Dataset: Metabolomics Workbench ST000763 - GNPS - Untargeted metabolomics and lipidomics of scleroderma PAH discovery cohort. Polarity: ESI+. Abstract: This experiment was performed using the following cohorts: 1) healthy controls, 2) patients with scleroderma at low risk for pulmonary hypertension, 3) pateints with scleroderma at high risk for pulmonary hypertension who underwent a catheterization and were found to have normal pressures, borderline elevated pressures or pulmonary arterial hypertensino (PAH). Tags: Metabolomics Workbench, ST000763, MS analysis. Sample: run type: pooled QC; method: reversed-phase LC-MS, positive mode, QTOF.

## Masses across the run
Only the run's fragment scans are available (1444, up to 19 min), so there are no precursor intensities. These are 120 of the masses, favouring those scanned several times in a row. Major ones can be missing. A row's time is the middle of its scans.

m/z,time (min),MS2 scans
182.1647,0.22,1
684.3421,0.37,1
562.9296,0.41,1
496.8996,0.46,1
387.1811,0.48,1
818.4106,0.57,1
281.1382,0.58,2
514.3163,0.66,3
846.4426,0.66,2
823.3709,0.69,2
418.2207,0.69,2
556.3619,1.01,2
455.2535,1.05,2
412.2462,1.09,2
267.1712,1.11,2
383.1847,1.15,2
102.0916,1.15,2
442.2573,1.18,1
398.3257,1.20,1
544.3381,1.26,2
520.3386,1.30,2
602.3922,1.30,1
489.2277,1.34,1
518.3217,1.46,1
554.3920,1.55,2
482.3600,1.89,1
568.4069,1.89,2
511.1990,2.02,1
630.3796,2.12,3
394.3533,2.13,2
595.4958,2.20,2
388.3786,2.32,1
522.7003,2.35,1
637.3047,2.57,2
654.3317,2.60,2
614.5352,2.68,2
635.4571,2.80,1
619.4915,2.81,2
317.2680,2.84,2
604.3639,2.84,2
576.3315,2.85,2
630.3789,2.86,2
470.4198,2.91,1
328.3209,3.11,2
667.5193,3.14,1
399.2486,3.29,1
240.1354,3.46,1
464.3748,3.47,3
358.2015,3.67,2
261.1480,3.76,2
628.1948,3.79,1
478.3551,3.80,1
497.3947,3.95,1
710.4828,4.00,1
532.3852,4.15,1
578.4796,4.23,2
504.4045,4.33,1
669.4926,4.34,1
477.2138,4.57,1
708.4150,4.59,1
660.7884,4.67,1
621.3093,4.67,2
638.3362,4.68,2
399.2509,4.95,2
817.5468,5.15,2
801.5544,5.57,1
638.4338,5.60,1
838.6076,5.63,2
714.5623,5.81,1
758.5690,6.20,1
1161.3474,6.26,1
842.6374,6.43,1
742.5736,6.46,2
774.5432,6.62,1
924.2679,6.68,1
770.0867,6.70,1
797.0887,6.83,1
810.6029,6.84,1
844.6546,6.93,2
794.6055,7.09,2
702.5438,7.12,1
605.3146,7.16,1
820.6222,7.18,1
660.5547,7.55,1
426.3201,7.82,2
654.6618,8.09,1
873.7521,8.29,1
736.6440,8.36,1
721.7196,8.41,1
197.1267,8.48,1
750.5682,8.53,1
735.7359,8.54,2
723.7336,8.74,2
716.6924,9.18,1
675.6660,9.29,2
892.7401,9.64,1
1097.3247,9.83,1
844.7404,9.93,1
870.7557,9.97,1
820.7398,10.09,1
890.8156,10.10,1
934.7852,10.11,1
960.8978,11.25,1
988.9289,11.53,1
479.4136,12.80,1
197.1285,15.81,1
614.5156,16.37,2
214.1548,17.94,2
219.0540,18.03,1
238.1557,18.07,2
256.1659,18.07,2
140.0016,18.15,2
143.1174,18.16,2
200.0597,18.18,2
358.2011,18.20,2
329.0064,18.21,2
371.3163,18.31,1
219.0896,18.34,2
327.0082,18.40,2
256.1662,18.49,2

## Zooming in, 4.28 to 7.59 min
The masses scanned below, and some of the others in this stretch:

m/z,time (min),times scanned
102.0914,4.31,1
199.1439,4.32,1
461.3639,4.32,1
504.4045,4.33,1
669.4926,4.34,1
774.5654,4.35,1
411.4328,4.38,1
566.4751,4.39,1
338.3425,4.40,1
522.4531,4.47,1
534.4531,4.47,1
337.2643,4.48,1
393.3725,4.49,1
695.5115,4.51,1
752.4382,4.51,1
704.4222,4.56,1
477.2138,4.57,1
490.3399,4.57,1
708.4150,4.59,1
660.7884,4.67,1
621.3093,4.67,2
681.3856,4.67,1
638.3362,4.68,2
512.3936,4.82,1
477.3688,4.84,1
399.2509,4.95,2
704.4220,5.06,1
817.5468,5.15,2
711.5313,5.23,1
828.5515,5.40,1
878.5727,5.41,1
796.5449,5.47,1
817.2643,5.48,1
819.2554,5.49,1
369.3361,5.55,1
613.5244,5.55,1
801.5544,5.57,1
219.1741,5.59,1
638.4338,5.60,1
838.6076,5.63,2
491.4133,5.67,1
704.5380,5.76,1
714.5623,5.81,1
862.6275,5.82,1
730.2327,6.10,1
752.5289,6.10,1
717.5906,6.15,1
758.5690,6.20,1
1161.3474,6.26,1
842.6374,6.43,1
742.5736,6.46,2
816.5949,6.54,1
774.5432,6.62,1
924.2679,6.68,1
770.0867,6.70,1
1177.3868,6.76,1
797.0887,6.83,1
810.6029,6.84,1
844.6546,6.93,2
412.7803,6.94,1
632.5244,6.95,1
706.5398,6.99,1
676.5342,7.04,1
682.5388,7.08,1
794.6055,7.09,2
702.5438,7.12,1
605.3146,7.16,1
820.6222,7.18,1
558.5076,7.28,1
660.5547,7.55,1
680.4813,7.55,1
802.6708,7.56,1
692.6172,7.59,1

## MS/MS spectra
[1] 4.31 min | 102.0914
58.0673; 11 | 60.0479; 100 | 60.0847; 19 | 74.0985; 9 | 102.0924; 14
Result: Ion formula probably C5H12NO+.

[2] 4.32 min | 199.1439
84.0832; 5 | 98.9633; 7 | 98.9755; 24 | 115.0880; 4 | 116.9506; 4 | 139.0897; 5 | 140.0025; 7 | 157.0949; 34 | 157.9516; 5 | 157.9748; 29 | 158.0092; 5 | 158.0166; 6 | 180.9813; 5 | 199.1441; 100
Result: Low-mass fragments fit 115.0880 C5H11N2O+. Formula: undetermined. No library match.

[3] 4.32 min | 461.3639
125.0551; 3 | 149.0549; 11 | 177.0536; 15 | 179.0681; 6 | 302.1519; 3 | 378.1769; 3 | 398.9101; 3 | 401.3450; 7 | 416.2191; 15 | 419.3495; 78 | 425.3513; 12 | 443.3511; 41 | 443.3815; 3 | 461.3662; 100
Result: Ion formula probably C29H49O4+. This scan alone may not settle the call. Estimated probability 0.88.
Peaks: 461.3662 = precursor; 443.3511 = C29H47O3+ loss of H2O; 419.3495 = C27H47O3+ loss of C2H2O; 401.3450 = C27H45O2+ loss of C2H4O2; 177.0536 = C10H9O3+

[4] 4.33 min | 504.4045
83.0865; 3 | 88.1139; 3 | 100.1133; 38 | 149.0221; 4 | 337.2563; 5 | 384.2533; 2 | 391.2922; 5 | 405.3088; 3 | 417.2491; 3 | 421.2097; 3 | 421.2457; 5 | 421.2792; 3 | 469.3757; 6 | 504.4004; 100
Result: Low-mass fragments fit 100.1133 C6H14N+, 83.0865 C6H11+. Formula: undetermined. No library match.

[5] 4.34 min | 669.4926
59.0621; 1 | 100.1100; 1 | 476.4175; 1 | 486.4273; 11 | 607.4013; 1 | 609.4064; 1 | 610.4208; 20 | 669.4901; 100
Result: C35H71N2NaO6P+; most likely C35H71N2O6P as [M+Na]+. No structure assigned. Estimated probability 0.83. Likely class: Sphingolipids.
Peaks: 669.4901 = precursor; 610.4208 = C32H62NNaO6P+ loss of C3H9N

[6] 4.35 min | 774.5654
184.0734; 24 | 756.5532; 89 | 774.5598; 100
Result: Likely the lipid PC 34:2;O (C42H80NO9P, [M+H]+). Estimated probability 0.75.
Peaks: 774.5598 = precursor; 756.5532 = C42H79NO8P+ loss of H2O; 184.0734 = C5H15NO4P+

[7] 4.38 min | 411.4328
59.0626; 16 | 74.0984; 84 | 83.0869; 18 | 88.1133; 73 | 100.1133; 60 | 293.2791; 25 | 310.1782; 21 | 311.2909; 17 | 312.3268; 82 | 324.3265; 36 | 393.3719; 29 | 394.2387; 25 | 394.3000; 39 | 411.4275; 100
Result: Ion formula probably C26H55N2O+. This scan alone may not settle the call.

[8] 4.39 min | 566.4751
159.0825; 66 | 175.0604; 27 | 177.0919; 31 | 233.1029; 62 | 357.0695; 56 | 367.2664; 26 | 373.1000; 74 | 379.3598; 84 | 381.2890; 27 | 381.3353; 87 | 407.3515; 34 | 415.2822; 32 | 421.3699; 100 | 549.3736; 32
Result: Ion formula probably C34H64NO5+. This scan alone may not settle the call.

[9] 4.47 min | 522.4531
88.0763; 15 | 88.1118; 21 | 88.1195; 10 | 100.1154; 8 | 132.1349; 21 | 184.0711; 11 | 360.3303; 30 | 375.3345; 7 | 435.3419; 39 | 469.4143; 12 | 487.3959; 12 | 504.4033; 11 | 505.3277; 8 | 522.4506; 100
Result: Low-mass fragments fit 88.1118 C5H14N+, 88.0763 C4H10NO+. Formula: undetermined. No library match.

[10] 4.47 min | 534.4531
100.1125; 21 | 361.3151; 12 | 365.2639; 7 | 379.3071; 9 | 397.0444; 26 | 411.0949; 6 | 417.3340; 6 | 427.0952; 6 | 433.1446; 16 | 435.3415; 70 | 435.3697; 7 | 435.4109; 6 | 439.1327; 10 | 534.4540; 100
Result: Low-mass fragments fit 100.1125 C6H14N+. Formula: undetermined. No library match.

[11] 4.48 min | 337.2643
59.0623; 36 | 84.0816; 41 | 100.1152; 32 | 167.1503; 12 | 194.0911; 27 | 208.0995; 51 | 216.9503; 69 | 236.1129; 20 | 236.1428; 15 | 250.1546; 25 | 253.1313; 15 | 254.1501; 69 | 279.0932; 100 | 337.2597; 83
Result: Low-mass fragments fit 84.0816 C5H10N+. Possible markers: 84.0816 (lysine or pipecolate immonium). Formula: undetermined. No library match.

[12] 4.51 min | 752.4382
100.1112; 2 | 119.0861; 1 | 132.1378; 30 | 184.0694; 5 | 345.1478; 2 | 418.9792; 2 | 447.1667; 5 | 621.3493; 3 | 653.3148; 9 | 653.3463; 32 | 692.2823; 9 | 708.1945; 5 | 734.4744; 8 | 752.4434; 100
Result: Low-mass fragments fit 132.1378 C7H18NO+, 100.1112 C6H14N+. Tentative formulas, best first: C43H62NO10+, score 0.12. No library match.

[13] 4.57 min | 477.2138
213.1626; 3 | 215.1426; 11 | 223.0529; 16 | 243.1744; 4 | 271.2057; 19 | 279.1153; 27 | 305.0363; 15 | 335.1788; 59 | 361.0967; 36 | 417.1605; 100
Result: Best formula C24H25FN8O2 as [M+H]+; not identified further.
Peaks: 417.1605 = C21H18FN8O+ loss of C3H8O; 361.0967 = C17H10FN8O+

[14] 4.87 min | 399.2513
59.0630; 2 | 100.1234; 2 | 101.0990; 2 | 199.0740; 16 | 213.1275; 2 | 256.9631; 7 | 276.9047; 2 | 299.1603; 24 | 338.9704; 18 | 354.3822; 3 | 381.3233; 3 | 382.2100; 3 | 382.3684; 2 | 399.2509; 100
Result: Tri(butoxyethyl)phosphate, CCCCOCCOP(=O)(OCCOCCCC)OCCOCCCC or a close isomer (C18H39O7P, [M+H]+). Estimated probability 0.91. Likely class: Organic phosphoric acids and derivatives.
Peaks: 399.2509 = precursor; 299.1603 = C12H28O6P+; 213.1275 = C15H17O+
Candidates for C18H39O7P [M+H]+, with the chance of each: 0.46 Tri(butoxyethyl)phosphate, CCCCOCCOP(=O)(OCCOCCCC)OCCOCCCC; 0.54 other

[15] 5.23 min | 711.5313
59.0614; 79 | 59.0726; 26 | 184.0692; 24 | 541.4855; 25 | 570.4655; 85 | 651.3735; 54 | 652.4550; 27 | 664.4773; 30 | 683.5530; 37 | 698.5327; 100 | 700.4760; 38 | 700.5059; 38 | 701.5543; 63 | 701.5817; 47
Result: Precursor loses C3H9N to 652.4550. Low-mass fragments fit 59.0614 C2H7N2+. Formula: undetermined. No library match.

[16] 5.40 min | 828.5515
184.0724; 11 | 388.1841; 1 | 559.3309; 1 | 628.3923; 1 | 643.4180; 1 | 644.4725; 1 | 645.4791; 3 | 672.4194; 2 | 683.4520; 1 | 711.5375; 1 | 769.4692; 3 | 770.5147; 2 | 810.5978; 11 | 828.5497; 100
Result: phosphatidylcholine; PC 40:9; C48H78NO8P; [M+H]+. Sum composition; the individual chains are not resolved.
Peaks: 828.5497 = precursor; 770.5147 = C45H73NO7P+ loss of C3H6O; 184.0724 = C5H15NO4P+

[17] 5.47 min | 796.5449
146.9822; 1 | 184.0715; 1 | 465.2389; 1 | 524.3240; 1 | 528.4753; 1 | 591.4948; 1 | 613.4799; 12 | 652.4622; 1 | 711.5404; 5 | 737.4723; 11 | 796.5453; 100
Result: Lipid PC 34:2;O (C42H80NO9P, [M+Na]+); chains and positions are not fixed. Estimated probability 0.96.
Peaks: 796.5453 = precursor; 737.4723 = C39H71NaO9P+ loss of C3H9N; 465.2389 = C23H39NaO6P+; 146.9822 = C2H5NaO4P+

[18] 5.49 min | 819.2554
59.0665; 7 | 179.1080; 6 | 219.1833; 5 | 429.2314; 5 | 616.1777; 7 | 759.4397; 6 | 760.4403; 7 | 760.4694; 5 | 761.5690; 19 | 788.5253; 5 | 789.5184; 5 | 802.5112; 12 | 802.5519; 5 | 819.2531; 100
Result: Precursor loses C8H13NO5 to 616.1777. Formula: undetermined. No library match.

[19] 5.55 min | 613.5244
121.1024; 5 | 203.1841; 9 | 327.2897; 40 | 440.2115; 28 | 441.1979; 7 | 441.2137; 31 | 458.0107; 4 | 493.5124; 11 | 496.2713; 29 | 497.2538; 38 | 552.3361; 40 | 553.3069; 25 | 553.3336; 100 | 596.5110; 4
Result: Ion formula probably C40H69O4+. This scan alone may not settle the call.

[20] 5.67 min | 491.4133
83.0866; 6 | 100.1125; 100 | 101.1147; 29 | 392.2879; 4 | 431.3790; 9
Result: Low-mass fragments fit 100.1125 C6H14N+, 83.0866 C6H11+. Formula: undetermined. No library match.

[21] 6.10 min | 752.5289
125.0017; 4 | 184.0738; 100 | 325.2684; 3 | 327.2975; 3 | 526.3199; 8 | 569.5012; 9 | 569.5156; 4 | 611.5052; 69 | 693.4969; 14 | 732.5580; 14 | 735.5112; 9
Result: The ion is C42H75NO8P+. Estimated probability 0.97. Likely class: Glycerophospholipids.
Peaks: 611.5052 = C40H67O4+; 184.0738 = C5H15NO4P+

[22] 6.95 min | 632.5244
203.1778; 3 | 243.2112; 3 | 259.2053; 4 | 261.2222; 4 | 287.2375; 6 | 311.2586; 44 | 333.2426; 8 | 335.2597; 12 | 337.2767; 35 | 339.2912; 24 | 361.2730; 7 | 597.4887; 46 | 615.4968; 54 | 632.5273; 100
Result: The ion is C39H70NO5+. Estimated probability 1.00. Likely class: Glycerolipids.
Peaks: 632.5273 = precursor; 615.4968 = C39H67O5+ loss of NH3; 597.4887 = C39H65O4+ loss of H2O + NH3; 361.2730 = C23H37O3+; 339.2912 = C21H39O3+; 335.2597 = C21H35O3+; 333.2426 = C21H33O3+; 311.2586 = C19H35O3+; 287.2375 = C20H31O+; 261.2222 = C18H29O+; 259.2053 = C18H27O+; 243.2112 = C18H27+

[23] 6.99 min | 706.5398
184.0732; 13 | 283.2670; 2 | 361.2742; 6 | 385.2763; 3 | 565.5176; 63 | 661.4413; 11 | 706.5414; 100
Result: The ion is C38H77NO8P+. Estimated probability 0.98. Likely class: Glycerophospholipids.
Peaks: 706.5414 = precursor; 565.5176 = C36H69O4+; 361.2742 = C23H37O3+; 184.0732 = C5H15NO4P+

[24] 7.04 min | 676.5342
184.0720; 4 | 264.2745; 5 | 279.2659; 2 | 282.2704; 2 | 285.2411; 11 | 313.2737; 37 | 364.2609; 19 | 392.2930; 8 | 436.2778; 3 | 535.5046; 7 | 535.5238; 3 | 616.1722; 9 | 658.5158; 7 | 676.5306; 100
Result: A weak lead: PE O-32:1, C37H74NO7P, [M+H]+. Estimated probability 0.59.
Peaks: 676.5306 = precursor; 658.5158 = C37H73NO6P+ loss of H2O; 392.2930 = C20H43NO4P+; 313.2737 = C19H37O3+; 285.2411 = C17H33O3+; 184.0720 = C5H15NO4P+

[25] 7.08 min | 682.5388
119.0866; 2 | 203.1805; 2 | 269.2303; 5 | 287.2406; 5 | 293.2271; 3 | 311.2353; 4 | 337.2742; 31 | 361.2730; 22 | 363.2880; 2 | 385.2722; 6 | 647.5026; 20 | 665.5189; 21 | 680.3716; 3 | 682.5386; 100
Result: [M+NH4]+ of DG 40:8, C43H68O5 (rule-based lipid annotation). Only the total of carbons and double bonds is known.
Peaks: 682.5386 = precursor; 665.5189 = C43H69O5+ loss of NH3; 647.5026 = C43H67O4+ loss of H2O + NH3; 385.2722 = C25H37O3+; 363.2880 = C23H39O3+; 361.2730 = C23H37O3+; 337.2742 = C21H37O3+; 311.2353 = C22H31O+; 293.2271 = C22H29+; 203.1805 = C15H23+; 119.0866 = C9H11+

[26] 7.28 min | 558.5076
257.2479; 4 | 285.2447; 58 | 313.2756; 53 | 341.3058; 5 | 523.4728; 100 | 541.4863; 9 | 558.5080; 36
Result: The ion is C33H68NO5+. Estimated probability 1.00. Likely class: Glycerolipids.
Peaks: 558.5080 = precursor; 541.4863 = C33H65O5+ loss of NH3; 523.4728 = C33H63O4+ loss of H2O + NH3; 341.3058 = C21H41O3+; 313.2756 = C19H37O3+

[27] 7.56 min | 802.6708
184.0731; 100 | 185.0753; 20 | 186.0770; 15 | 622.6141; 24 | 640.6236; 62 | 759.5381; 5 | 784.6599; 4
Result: Level 3: PC O-38:1 | C46H92NO7P | [M+H]+.
Peaks: 640.6236 = C40H82NO4+; 622.6141 = C40H80NO3+; 184.0731 = C5H15NO4P+

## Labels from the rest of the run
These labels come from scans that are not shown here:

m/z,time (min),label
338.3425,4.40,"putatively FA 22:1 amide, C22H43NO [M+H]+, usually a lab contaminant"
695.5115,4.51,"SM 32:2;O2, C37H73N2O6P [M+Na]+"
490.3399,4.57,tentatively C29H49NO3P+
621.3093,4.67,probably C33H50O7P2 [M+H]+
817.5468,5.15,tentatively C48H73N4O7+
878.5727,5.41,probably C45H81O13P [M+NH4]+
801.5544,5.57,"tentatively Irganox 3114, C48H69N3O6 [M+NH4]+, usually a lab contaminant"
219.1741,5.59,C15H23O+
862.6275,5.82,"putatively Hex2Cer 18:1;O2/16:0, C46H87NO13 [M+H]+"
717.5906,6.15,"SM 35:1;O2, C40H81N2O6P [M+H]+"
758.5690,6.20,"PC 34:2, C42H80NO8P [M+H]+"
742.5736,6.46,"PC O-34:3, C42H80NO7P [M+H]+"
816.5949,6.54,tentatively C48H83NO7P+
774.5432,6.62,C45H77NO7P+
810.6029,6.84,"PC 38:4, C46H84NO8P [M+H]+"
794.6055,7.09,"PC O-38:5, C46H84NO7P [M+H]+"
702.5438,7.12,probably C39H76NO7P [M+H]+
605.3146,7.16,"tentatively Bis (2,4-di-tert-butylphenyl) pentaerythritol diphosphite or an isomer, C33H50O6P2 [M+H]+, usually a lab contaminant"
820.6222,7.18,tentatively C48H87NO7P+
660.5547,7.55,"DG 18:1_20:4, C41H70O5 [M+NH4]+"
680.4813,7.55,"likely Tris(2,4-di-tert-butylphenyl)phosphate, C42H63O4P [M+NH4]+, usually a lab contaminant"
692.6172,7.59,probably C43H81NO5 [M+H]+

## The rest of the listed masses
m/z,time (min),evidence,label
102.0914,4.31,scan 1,tentatively C5H12NO+
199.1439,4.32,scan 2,unknown
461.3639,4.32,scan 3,tentatively C29H49O4+
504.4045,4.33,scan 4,unknown
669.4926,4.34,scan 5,probably C35H71N2O6P [M+Na]+
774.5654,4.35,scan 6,"likely PC 34:2;O, C42H80NO9P [M+H]+"
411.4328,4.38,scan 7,tentatively C26H55N2O+
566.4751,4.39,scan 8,tentatively C34H64NO5+
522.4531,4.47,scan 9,unknown
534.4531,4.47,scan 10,unknown
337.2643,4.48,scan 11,unknown
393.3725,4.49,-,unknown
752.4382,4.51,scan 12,unknown
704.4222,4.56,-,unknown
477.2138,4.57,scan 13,probably C24H25FN8O2 [M+H]+
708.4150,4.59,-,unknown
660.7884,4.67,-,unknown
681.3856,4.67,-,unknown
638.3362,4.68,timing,probably [M+NH4]+ of the molecule that gives 621.3093 (C33H50O7P2)
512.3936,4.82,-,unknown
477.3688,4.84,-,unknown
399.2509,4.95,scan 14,"Tri(butoxyethyl)phosphate or an isomer, C18H39O7P [M+H]+, usually a lab contaminant"
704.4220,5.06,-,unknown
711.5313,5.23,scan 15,unknown
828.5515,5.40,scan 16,"PC 40:9, C48H78NO8P [M+H]+"
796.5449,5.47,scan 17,"PC 34:2;O, C42H80NO9P [M+Na]+"
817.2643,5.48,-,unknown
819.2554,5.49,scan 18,unknown
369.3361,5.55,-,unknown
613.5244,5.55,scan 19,tentatively C40H69O4+
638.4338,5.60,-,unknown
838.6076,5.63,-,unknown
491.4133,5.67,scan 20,unknown
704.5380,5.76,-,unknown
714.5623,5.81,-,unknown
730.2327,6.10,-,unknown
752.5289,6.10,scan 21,C42H75NO8P+
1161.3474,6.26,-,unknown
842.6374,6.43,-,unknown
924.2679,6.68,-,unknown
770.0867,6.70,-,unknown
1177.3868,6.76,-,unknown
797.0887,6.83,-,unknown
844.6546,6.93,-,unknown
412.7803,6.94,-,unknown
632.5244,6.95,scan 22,C39H70NO5+
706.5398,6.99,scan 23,C38H77NO8P+
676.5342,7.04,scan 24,"tentatively PE O-32:1, C37H74NO7P [M+H]+"
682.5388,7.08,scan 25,"DG 40:8, C43H68O5 [M+NH4]+"
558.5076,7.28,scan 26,C33H68NO5+
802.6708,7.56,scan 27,"PC O-38:1, C46H92NO7P [M+H]+"

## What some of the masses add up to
- At 4.67 min, 2 masses probably come from one molecule, C33H50O7P2: 621.3093 [M+H]+ and 638.3362 [M+NH4]+.